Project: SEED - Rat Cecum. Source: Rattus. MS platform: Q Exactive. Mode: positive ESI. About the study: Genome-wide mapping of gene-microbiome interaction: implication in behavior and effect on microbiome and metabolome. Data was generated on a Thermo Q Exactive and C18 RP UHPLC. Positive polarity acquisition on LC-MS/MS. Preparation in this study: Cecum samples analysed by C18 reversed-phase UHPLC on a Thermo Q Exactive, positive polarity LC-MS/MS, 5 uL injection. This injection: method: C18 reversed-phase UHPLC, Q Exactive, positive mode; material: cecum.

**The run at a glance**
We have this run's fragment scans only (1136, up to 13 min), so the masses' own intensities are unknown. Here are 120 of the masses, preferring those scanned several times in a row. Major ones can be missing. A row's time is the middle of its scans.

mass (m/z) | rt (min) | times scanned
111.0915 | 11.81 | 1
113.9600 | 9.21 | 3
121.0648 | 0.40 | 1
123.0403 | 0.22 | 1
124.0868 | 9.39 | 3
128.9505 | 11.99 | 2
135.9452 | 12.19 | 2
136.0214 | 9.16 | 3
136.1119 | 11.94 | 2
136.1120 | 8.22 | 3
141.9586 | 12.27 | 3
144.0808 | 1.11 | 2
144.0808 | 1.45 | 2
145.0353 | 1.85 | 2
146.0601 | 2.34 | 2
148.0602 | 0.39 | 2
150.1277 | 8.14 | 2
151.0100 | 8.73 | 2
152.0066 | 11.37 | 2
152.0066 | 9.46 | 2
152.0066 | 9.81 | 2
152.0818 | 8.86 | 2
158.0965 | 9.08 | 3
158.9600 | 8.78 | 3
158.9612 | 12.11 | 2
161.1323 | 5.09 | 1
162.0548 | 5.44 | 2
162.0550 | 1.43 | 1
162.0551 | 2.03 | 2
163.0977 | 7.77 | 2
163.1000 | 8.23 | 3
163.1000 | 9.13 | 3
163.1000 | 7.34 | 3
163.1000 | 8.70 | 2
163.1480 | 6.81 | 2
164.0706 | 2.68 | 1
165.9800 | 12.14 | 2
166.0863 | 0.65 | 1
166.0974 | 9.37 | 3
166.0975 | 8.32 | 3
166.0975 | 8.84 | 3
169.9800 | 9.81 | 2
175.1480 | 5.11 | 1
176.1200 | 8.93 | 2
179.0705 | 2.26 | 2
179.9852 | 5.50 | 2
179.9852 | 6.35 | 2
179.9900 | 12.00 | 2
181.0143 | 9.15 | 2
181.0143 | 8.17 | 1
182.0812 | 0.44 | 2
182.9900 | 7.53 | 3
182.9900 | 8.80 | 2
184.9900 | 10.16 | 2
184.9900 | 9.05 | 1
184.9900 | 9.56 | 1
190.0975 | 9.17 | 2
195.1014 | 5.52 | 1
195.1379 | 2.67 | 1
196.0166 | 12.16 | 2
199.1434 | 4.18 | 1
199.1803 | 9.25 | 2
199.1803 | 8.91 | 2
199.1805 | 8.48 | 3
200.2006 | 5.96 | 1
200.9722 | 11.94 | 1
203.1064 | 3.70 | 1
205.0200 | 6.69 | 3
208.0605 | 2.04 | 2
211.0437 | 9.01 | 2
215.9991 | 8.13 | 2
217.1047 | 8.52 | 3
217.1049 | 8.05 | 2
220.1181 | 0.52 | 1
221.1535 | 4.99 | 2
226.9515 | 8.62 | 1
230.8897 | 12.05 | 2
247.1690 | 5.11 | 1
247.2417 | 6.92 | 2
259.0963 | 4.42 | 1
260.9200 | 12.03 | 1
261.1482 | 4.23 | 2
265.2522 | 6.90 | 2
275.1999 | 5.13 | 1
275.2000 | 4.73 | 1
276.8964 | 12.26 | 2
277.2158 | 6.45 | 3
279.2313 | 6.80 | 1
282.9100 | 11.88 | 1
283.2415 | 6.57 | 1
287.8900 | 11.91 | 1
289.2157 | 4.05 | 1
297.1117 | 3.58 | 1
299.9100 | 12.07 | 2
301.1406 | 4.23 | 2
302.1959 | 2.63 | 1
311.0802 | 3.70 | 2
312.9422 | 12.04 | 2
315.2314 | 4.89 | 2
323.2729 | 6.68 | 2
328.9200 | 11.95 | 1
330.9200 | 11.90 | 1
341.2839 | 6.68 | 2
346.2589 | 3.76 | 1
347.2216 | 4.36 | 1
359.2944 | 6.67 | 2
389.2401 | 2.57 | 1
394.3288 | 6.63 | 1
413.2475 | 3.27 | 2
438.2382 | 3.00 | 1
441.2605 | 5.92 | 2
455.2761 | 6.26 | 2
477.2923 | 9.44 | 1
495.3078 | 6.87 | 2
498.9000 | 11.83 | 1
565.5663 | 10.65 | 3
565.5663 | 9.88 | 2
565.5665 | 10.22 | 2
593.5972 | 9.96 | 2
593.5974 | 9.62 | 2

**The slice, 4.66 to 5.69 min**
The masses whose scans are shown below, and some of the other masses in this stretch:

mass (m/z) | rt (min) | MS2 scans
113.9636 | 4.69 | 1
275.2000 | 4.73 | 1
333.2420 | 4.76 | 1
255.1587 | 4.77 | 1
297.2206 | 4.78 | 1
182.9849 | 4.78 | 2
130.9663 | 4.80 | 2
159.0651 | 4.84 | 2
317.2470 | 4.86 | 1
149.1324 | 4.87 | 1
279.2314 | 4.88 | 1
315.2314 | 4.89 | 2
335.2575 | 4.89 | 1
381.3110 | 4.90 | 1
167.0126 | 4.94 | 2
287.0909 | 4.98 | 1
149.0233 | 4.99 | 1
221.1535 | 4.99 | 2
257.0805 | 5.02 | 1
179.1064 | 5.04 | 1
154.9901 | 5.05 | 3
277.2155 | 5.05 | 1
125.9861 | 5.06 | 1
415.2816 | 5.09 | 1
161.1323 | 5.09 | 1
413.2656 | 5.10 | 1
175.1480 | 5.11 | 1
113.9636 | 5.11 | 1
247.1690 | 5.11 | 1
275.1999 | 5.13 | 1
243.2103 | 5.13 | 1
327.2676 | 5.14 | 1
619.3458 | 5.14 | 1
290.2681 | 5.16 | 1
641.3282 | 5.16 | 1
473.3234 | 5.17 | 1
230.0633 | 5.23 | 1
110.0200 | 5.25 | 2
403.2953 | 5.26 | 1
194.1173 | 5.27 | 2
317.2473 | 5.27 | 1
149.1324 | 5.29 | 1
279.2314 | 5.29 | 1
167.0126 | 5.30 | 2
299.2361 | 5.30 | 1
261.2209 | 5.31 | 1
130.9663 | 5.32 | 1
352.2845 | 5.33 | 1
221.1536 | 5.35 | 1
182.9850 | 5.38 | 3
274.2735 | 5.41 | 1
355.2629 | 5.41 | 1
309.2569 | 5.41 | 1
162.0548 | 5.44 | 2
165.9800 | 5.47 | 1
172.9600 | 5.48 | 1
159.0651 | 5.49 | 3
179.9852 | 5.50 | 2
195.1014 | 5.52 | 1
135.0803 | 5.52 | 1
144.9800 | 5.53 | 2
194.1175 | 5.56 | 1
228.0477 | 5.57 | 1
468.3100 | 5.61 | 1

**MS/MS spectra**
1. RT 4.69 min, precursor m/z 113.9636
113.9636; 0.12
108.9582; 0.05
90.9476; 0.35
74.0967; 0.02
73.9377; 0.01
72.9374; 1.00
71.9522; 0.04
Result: Likely iron adduct ion: FeC2H4NO+. Estimated probability 0.97.

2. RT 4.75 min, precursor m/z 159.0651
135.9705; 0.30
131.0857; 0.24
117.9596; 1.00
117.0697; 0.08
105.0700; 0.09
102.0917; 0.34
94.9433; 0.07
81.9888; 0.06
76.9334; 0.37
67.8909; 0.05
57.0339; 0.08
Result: Reads as inorganic or metal-containing ion. A better scan would help confirm this. Estimated probability 0.78.

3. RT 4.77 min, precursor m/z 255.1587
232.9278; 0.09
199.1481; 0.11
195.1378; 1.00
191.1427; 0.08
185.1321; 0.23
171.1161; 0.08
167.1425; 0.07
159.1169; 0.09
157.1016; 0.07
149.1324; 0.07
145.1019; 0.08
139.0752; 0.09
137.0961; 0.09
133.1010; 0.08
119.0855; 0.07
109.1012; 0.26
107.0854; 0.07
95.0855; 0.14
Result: Likely formula C14H22O4 ([M+H]+, ion C14H23O4+). Estimated probability 0.75.
Annotated peaks: 95.0855 = C7H11+ | 107.0854 = C8H11+ | 109.1012 = C8H13+ | 119.0855 = C9H11+ | 133.1010 = C10H13+ | 137.0961 = C9H13O+ | 139.0752 = C8H11O2+ | 145.1019 = C11H13+ | 149.1324 = C11H17+ | 157.1016 = C12H13+ | 159.1169 = C12H15+ | 167.1425 = C11H19O+ | 171.1161 = C13H15+ | 191.1427 = C13H19O+ | 195.1378 = C12H19O2+

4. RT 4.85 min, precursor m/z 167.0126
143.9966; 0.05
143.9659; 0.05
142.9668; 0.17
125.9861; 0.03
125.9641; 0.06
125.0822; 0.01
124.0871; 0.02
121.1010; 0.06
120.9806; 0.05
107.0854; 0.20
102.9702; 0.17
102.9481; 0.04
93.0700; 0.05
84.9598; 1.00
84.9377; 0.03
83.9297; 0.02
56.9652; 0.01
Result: Reads as inorganic or metal-containing ion. Estimated probability 0.80.

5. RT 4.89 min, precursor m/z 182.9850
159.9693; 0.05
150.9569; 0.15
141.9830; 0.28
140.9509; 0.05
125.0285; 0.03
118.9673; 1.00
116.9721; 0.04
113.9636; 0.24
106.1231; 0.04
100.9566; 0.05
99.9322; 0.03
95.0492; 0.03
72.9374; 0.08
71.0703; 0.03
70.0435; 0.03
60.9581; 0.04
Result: Reads as inorganic or metal-containing ion. Estimated probability 0.80.

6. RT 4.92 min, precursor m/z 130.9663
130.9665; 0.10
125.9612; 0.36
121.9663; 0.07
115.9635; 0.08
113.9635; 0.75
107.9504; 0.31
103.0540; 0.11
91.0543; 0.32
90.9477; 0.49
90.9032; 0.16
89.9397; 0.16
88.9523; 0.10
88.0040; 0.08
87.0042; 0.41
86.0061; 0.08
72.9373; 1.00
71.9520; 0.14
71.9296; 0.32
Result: Reads as inorganic or metal-containing ion. Estimated probability 0.80.

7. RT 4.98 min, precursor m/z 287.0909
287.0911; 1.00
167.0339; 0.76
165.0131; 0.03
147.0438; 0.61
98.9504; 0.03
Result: [M+H]+ of C16H14O5; probably Sakuranetin, COc1cc(O)c2c(c1)OC(c1ccc(O)cc1)CC2=O or a near isomer. Estimated probability 0.81.
Annotated peaks: 147.0438 = C9H7O2+ | 167.0339 = C8H7O4+ | 287.0911 = C16H15O5+ precursor
Structure candidates for C16H14O5 [M+H]+, most likely first: Sakuranetin, COc1cc(O)c2c(c1)OC(c1ccc(O)cc1)CC2=O: 38% | Helichrysetin, COc1cc(O)cc(O)c1C(=O)C=Cc1ccc(O)cc1: 11% | COc1cc(O)cc2c1C(=O)CC(c1ccc(O)cc1)O2: 7% | COc1cc(O)cc2c1OC(c1ccc(O)cc1)CC2=O: 7% | Poriol, Cc1c(O)cc2c(c1O)C(=O)CC(c1ccc(O)cc1)O2: 4% | something else: 33%

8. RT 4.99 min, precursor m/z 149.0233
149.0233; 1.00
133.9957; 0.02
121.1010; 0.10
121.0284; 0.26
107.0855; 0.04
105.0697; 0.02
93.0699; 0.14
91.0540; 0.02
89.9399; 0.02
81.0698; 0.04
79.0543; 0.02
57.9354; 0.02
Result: Ion formula C8H5O3+; adduct and structure open.

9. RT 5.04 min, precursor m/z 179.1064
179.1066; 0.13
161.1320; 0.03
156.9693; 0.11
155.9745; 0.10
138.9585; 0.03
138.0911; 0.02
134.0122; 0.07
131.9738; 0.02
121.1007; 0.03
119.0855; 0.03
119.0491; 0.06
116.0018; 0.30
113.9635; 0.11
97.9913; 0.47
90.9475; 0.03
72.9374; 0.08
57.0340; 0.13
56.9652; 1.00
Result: Ion formula C11H15O2+; adduct and structure open. A better scan would help confirm this. Much of the strong signal is not assigned to this ion.

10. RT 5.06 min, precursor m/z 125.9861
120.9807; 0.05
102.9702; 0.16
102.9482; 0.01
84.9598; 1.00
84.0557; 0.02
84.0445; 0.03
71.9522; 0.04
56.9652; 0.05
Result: Likely calcium adduct ion: CaC3H4NO2+. Estimated probability 0.65.

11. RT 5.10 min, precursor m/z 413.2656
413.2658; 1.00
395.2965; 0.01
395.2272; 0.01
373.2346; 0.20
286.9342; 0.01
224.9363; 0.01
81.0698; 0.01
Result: Best ion formula, uncertain: C24H38NaO4+. Estimated probability 0.83.
Annotated peaks: 373.2346 = C21H34NaO4+ | 413.2658 = C24H38NaO4+ precursor

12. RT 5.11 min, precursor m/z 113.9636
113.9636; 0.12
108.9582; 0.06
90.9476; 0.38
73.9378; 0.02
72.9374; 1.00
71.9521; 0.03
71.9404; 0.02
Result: Likely iron adduct ion: FeC2H4NO+. Estimated probability 0.97.

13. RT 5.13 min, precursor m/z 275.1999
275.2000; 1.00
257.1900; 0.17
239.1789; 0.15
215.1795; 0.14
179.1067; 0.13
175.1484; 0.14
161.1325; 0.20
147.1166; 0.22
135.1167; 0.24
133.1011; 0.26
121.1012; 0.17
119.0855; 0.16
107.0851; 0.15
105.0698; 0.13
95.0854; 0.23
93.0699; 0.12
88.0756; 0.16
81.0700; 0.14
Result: Neutral losses: H2O to 257.1900, 2 H2O to 239.1789, C2H4O2 to 215.1795. By mass alone: 161.1325 C12H17+, 147.1166 C11H15+, 135.1167 C10H15+, 133.1011 C10H13+, 121.1012 C9H13+, 119.0855 C9H11+, 107.0851 C8H11+, 105.0698 C8H9+, 95.0854 C7H11+, 93.0699 C7H9+, 81.0700 C6H9+.

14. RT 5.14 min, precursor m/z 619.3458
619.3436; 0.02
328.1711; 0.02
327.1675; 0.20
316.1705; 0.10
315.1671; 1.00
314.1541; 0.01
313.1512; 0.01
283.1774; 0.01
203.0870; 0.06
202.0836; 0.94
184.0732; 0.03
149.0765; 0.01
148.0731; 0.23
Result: Likely Stercobilinogen, CCC1C(=O)NC(Cc2[nH]c(Cc3[nH]c(CC4NC(=O)C(C)C4CC)c(C)c3CCC(=O)O)c(CCC(=O)O)c2C)C1C (C33H48N4O6, [M+Na]+). Estimated probability 0.77.
Annotated peaks: 148.0731 = C7H11NNaO+ | 202.0836 = C10H13NNaO2+ | 619.3436 = C33H48N4NaO6+ precursor
Structure candidates for C33H48N4O6 [M+Na]+, most likely first: Stercobilinogen, CCC1C(=O)NC(Cc2[nH]c(Cc3[nH]c(CC4NC(=O)C(C)C4CC)c(C)c3CCC(=O)O)c(CCC(=O)O)c2C)C1C: 77% | something else: 23%

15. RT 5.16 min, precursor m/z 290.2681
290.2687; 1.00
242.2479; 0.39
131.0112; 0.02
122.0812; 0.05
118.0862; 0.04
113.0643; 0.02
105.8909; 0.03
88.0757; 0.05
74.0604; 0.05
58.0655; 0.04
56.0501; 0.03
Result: Likely formula C16H35NO3 ([M+H]+, ion C16H36NO3+). Estimated probability 0.87. Class: Organonitrogen compounds.
Annotated peaks: 56.0501 = C3H6N+ | 58.0655 = C3H8N+ | 74.0604 = C3H8NO+ | 88.0757 = C4H10NO+ | 118.0862 = C5H12NO2+ | 122.0812 = C4H12NO3+ | 242.2479 = C15H32NO+ | 290.2687 = C16H36NO3+ precursor
Structure candidates for C16H35NO3 [M+H]+, most likely first: N,N-bis(2-hydroxyethyl)dodecan-1-amine oxide, CCCCCCCCCCCC[N+]([O-])(CCO)CCO: 49% | something else: 51%

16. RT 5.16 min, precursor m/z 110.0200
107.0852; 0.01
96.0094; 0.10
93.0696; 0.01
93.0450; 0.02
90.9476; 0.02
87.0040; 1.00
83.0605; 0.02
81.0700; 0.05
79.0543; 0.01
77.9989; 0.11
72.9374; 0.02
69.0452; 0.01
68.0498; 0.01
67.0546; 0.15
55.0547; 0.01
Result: Reads as inorganic or metal-containing ion. A better scan would help confirm this. Estimated probability 0.90.

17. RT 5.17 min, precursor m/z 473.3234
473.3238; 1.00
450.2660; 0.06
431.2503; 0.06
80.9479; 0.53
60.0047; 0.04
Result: Best ion formula, uncertain: C29H45O5+. A better scan would help confirm this.

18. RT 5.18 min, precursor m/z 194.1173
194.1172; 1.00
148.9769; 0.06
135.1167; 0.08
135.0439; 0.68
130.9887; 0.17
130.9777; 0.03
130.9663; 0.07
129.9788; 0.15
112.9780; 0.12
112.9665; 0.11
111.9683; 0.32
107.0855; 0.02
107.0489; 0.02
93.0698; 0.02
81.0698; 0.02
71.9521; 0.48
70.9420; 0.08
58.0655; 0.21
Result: Likely formula C11H16NO2 ([M]+, ion C11H16NO2+).

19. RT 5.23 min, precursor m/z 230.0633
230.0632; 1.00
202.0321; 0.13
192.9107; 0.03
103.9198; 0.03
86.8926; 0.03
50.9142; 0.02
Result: Best ion formula, uncertain: C13H12NOS+. Estimated probability 0.64.
Annotated peaks: 202.0321 = C11H8NOS+ | 230.0632 = C13H12NOS+ precursor

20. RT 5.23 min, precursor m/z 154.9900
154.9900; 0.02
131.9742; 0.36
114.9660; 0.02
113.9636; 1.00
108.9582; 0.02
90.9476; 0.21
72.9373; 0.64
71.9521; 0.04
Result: Reads as inorganic or metal-containing ion. Estimated probability 0.80.

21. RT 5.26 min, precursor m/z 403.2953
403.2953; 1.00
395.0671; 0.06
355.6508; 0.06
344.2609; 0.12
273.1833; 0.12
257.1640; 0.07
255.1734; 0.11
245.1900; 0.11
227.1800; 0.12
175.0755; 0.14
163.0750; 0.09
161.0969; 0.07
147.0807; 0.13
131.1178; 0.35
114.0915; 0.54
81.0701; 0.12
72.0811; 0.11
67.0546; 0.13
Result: Best ion formula, uncertain: C24H39N2O3+. Estimated probability 0.60.
Annotated peaks: 67.0546 = C5H7+ | 72.0811 = C4H10N+ | 81.0701 = C6H9+ | 114.0915 = C6H12NO+ | 131.1178 = C6H15N2O+ | 147.0807 = C10H11O+ | 161.0969 = C11H13O+ | 163.0750 = C10H11O2+ | 175.0755 = C11H11O2+ | 227.1800 = C17H23+ | 245.1900 = C17H25O+ | 255.1734 = C18H23O+ | 257.1640 = C16H21N2O+ | 403.2953 = C24H39N2O3+ precursor

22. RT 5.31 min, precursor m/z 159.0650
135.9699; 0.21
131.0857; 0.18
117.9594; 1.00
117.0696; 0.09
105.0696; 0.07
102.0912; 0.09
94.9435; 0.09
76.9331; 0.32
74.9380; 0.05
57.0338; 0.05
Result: Reads as inorganic or metal-containing ion. Estimated probability 0.80.

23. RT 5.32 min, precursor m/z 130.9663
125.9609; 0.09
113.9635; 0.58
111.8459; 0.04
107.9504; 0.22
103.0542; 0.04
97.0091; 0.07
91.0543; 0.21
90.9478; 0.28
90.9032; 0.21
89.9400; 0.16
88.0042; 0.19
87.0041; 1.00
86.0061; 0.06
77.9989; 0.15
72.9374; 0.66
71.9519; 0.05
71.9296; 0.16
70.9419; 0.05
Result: Reads as inorganic or metal-containing ion. Estimated probability 0.80.

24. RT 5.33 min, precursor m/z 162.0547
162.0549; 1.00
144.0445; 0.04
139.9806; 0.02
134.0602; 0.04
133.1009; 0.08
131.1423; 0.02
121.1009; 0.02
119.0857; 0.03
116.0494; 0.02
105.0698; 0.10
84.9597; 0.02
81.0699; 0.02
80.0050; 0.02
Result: Likely formula C9H7NO2 ([M+H]+, ion C9H8NO2+).

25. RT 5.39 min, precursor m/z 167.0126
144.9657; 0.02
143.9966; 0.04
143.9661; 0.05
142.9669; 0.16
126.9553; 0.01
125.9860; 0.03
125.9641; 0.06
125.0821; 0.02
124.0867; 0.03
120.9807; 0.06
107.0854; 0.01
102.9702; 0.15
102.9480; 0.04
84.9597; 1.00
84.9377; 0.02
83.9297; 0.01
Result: Reads as inorganic or metal-containing ion. Estimated probability 0.80.

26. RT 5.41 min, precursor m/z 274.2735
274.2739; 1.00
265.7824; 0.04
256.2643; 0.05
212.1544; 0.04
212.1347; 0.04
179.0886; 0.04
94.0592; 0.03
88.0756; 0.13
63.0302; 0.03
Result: Ion formula C16H36NO2+; adduct and structure open.

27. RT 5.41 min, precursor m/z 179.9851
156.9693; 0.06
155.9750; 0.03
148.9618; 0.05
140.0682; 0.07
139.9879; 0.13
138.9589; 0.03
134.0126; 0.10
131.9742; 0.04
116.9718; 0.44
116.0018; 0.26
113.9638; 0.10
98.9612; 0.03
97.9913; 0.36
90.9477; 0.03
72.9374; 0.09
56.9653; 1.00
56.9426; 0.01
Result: Reads as inorganic or metal-containing ion. Estimated probability 0.80.

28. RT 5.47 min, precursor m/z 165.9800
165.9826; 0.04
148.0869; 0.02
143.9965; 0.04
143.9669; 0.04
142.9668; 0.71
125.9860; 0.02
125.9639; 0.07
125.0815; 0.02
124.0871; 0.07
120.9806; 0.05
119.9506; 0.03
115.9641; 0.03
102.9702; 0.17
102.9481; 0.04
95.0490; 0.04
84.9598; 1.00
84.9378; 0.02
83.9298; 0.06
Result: Reads as inorganic or metal-containing ion. Estimated probability 0.80.

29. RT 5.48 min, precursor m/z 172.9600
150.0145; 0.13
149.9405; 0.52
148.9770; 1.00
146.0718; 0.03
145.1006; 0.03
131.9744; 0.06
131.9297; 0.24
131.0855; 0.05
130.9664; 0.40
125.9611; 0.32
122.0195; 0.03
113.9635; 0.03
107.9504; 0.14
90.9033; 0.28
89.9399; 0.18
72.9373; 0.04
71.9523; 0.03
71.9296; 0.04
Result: Reads as inorganic or metal-containing ion. Estimated probability 0.80.

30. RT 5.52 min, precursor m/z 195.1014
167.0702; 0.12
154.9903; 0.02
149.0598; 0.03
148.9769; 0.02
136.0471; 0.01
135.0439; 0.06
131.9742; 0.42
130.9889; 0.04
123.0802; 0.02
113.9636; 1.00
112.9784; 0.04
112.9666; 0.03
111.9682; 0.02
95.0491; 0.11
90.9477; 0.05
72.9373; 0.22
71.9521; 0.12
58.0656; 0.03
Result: Likely formula C11H14O3 ([M+H]+, ion C11H15O3+). Much of the strong signal is not assigned to this ion.

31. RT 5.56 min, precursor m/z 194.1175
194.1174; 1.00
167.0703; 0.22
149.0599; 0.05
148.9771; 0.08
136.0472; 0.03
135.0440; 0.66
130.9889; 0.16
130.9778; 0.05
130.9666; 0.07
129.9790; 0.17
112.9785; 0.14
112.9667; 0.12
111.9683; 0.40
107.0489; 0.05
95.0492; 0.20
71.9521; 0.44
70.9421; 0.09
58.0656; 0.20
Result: Likely formula C11H16NO2 ([M]+, ion C11H16NO2+).

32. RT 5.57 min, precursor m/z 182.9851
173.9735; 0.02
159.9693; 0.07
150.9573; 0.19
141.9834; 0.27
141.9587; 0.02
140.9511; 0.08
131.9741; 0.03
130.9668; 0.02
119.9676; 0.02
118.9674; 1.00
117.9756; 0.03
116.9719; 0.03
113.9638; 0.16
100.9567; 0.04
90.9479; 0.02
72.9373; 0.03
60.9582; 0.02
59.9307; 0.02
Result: Reads as inorganic or metal-containing ion. Estimated probability 0.80.

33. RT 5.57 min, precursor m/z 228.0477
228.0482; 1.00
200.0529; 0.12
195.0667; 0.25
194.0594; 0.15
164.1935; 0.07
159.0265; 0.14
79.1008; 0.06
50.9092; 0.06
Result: Ion formula C13H10NOS+; adduct and structure open. A better scan would help confirm this.

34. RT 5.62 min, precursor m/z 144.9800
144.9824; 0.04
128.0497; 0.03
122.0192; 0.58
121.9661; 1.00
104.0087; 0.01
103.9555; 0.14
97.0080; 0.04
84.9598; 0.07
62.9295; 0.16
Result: Reads as inorganic or metal-containing ion. Estimated probability 0.80.

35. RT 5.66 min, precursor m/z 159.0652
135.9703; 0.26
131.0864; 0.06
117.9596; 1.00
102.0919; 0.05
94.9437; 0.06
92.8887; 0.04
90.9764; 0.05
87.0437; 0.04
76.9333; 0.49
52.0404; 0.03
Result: Reads as inorganic or metal-containing ion. Estimated probability 0.80.

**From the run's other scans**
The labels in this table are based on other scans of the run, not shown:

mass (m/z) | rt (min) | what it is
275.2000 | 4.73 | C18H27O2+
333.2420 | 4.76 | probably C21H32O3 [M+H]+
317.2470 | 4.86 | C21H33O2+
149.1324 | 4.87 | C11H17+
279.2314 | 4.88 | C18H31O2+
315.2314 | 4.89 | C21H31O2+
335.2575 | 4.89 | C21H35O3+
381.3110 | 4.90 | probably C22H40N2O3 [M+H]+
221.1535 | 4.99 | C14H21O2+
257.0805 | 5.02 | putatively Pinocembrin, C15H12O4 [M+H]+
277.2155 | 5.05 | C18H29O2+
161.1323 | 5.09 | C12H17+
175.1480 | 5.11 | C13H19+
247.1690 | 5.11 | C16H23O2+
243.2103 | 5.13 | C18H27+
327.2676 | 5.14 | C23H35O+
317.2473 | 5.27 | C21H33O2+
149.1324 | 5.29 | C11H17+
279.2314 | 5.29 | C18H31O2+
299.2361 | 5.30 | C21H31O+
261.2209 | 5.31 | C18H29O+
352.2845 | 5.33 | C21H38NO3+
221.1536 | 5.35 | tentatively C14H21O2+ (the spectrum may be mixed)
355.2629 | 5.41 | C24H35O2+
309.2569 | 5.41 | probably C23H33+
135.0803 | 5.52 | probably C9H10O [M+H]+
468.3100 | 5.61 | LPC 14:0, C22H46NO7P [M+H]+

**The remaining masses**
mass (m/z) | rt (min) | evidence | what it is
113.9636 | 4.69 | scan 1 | probably an iron adduct ion
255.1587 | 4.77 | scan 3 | probably C14H22O4 [M+H]+
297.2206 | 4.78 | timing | probably [M+H-2H2O]+ of the molecule that gives 333.2420 (C21H32O3)
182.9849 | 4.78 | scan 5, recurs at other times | probably an inorganic or metal-containing ion (perhaps background, or a peak's tail)
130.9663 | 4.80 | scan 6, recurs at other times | probably an inorganic or metal-containing ion (perhaps background, or a peak's tail)
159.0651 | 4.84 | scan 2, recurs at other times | probably an inorganic or metal-containing ion (perhaps background, or a peak's tail)
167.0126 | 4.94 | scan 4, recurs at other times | probably an inorganic or metal-containing ion (perhaps background, or a peak's tail)
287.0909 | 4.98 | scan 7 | likely Sakuranetin or an isomer, C16H14O5 [M+H]+
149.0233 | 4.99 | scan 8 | probably C8H5O3+
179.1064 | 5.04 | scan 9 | probably C11H15O2+ (the spectrum may be mixed)
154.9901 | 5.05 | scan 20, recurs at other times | probably an inorganic or metal-containing ion (perhaps background, or a peak's tail)
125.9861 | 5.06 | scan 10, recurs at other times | probably a calcium adduct ion (perhaps background, or a peak's tail)
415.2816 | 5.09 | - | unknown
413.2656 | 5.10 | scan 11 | tentatively C24H38NaO4+
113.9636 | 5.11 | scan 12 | probably an iron adduct ion
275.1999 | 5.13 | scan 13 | unknown
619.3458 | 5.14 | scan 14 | likely Stercobilinogen, C33H48N4O6 [M+Na]+
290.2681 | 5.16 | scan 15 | probably C16H35NO3 [M+H]+
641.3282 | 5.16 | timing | probably [M+2Na-H]+ of the molecule that gives 619.3458 (likely Stercobilinogen)
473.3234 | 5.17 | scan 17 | tentatively C29H45O5+
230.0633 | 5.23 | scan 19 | tentatively C13H12NOS+
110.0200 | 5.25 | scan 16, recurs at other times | probably an inorganic or metal-containing ion (perhaps background, or a peak's tail)
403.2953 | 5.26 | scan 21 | tentatively C24H39N2O3+
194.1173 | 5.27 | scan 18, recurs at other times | probably C11H16NO2 [M]+ (perhaps background, or a peak's tail)
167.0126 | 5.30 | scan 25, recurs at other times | probably an inorganic or metal-containing ion (perhaps background, or a peak's tail)
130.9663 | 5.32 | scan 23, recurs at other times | probably an inorganic or metal-containing ion (perhaps background, or a peak's tail)
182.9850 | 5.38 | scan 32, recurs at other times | probably an inorganic or metal-containing ion (perhaps background, or a peak's tail)
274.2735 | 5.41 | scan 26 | probably C16H36NO2+
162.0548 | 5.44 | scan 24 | probably C9H7NO2 [M+H]+
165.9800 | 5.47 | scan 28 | probably an inorganic or metal-containing ion
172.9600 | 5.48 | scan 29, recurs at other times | probably an inorganic or metal-containing ion (perhaps background, or a peak's tail)
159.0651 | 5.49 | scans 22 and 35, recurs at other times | probably an inorganic or metal-containing ion (perhaps background, or a peak's tail)
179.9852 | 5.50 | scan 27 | probably an inorganic or metal-containing ion
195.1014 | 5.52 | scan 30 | probably C11H14O3 [M+H]+ (the spectrum may be mixed)
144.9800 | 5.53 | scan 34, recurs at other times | probably an inorganic or metal-containing ion (perhaps background, or a peak's tail)
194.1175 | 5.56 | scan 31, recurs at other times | probably C11H16NO2 [M]+ (perhaps background, or a peak's tail)
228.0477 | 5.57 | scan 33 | probably C13H10NOS+

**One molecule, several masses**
- At 4.76 min, 2 masses probably come from one molecule, C21H32O3: 333.2420 [M+H]+ and 297.2206 [M+H-2H2O]+.
- At 5.14 min, 2 masses probably come from one molecule, likely Stercobilinogen (C33H48N4O6): 619.3458 [M+Na]+ and 641.3282 [M+2Na-H]+.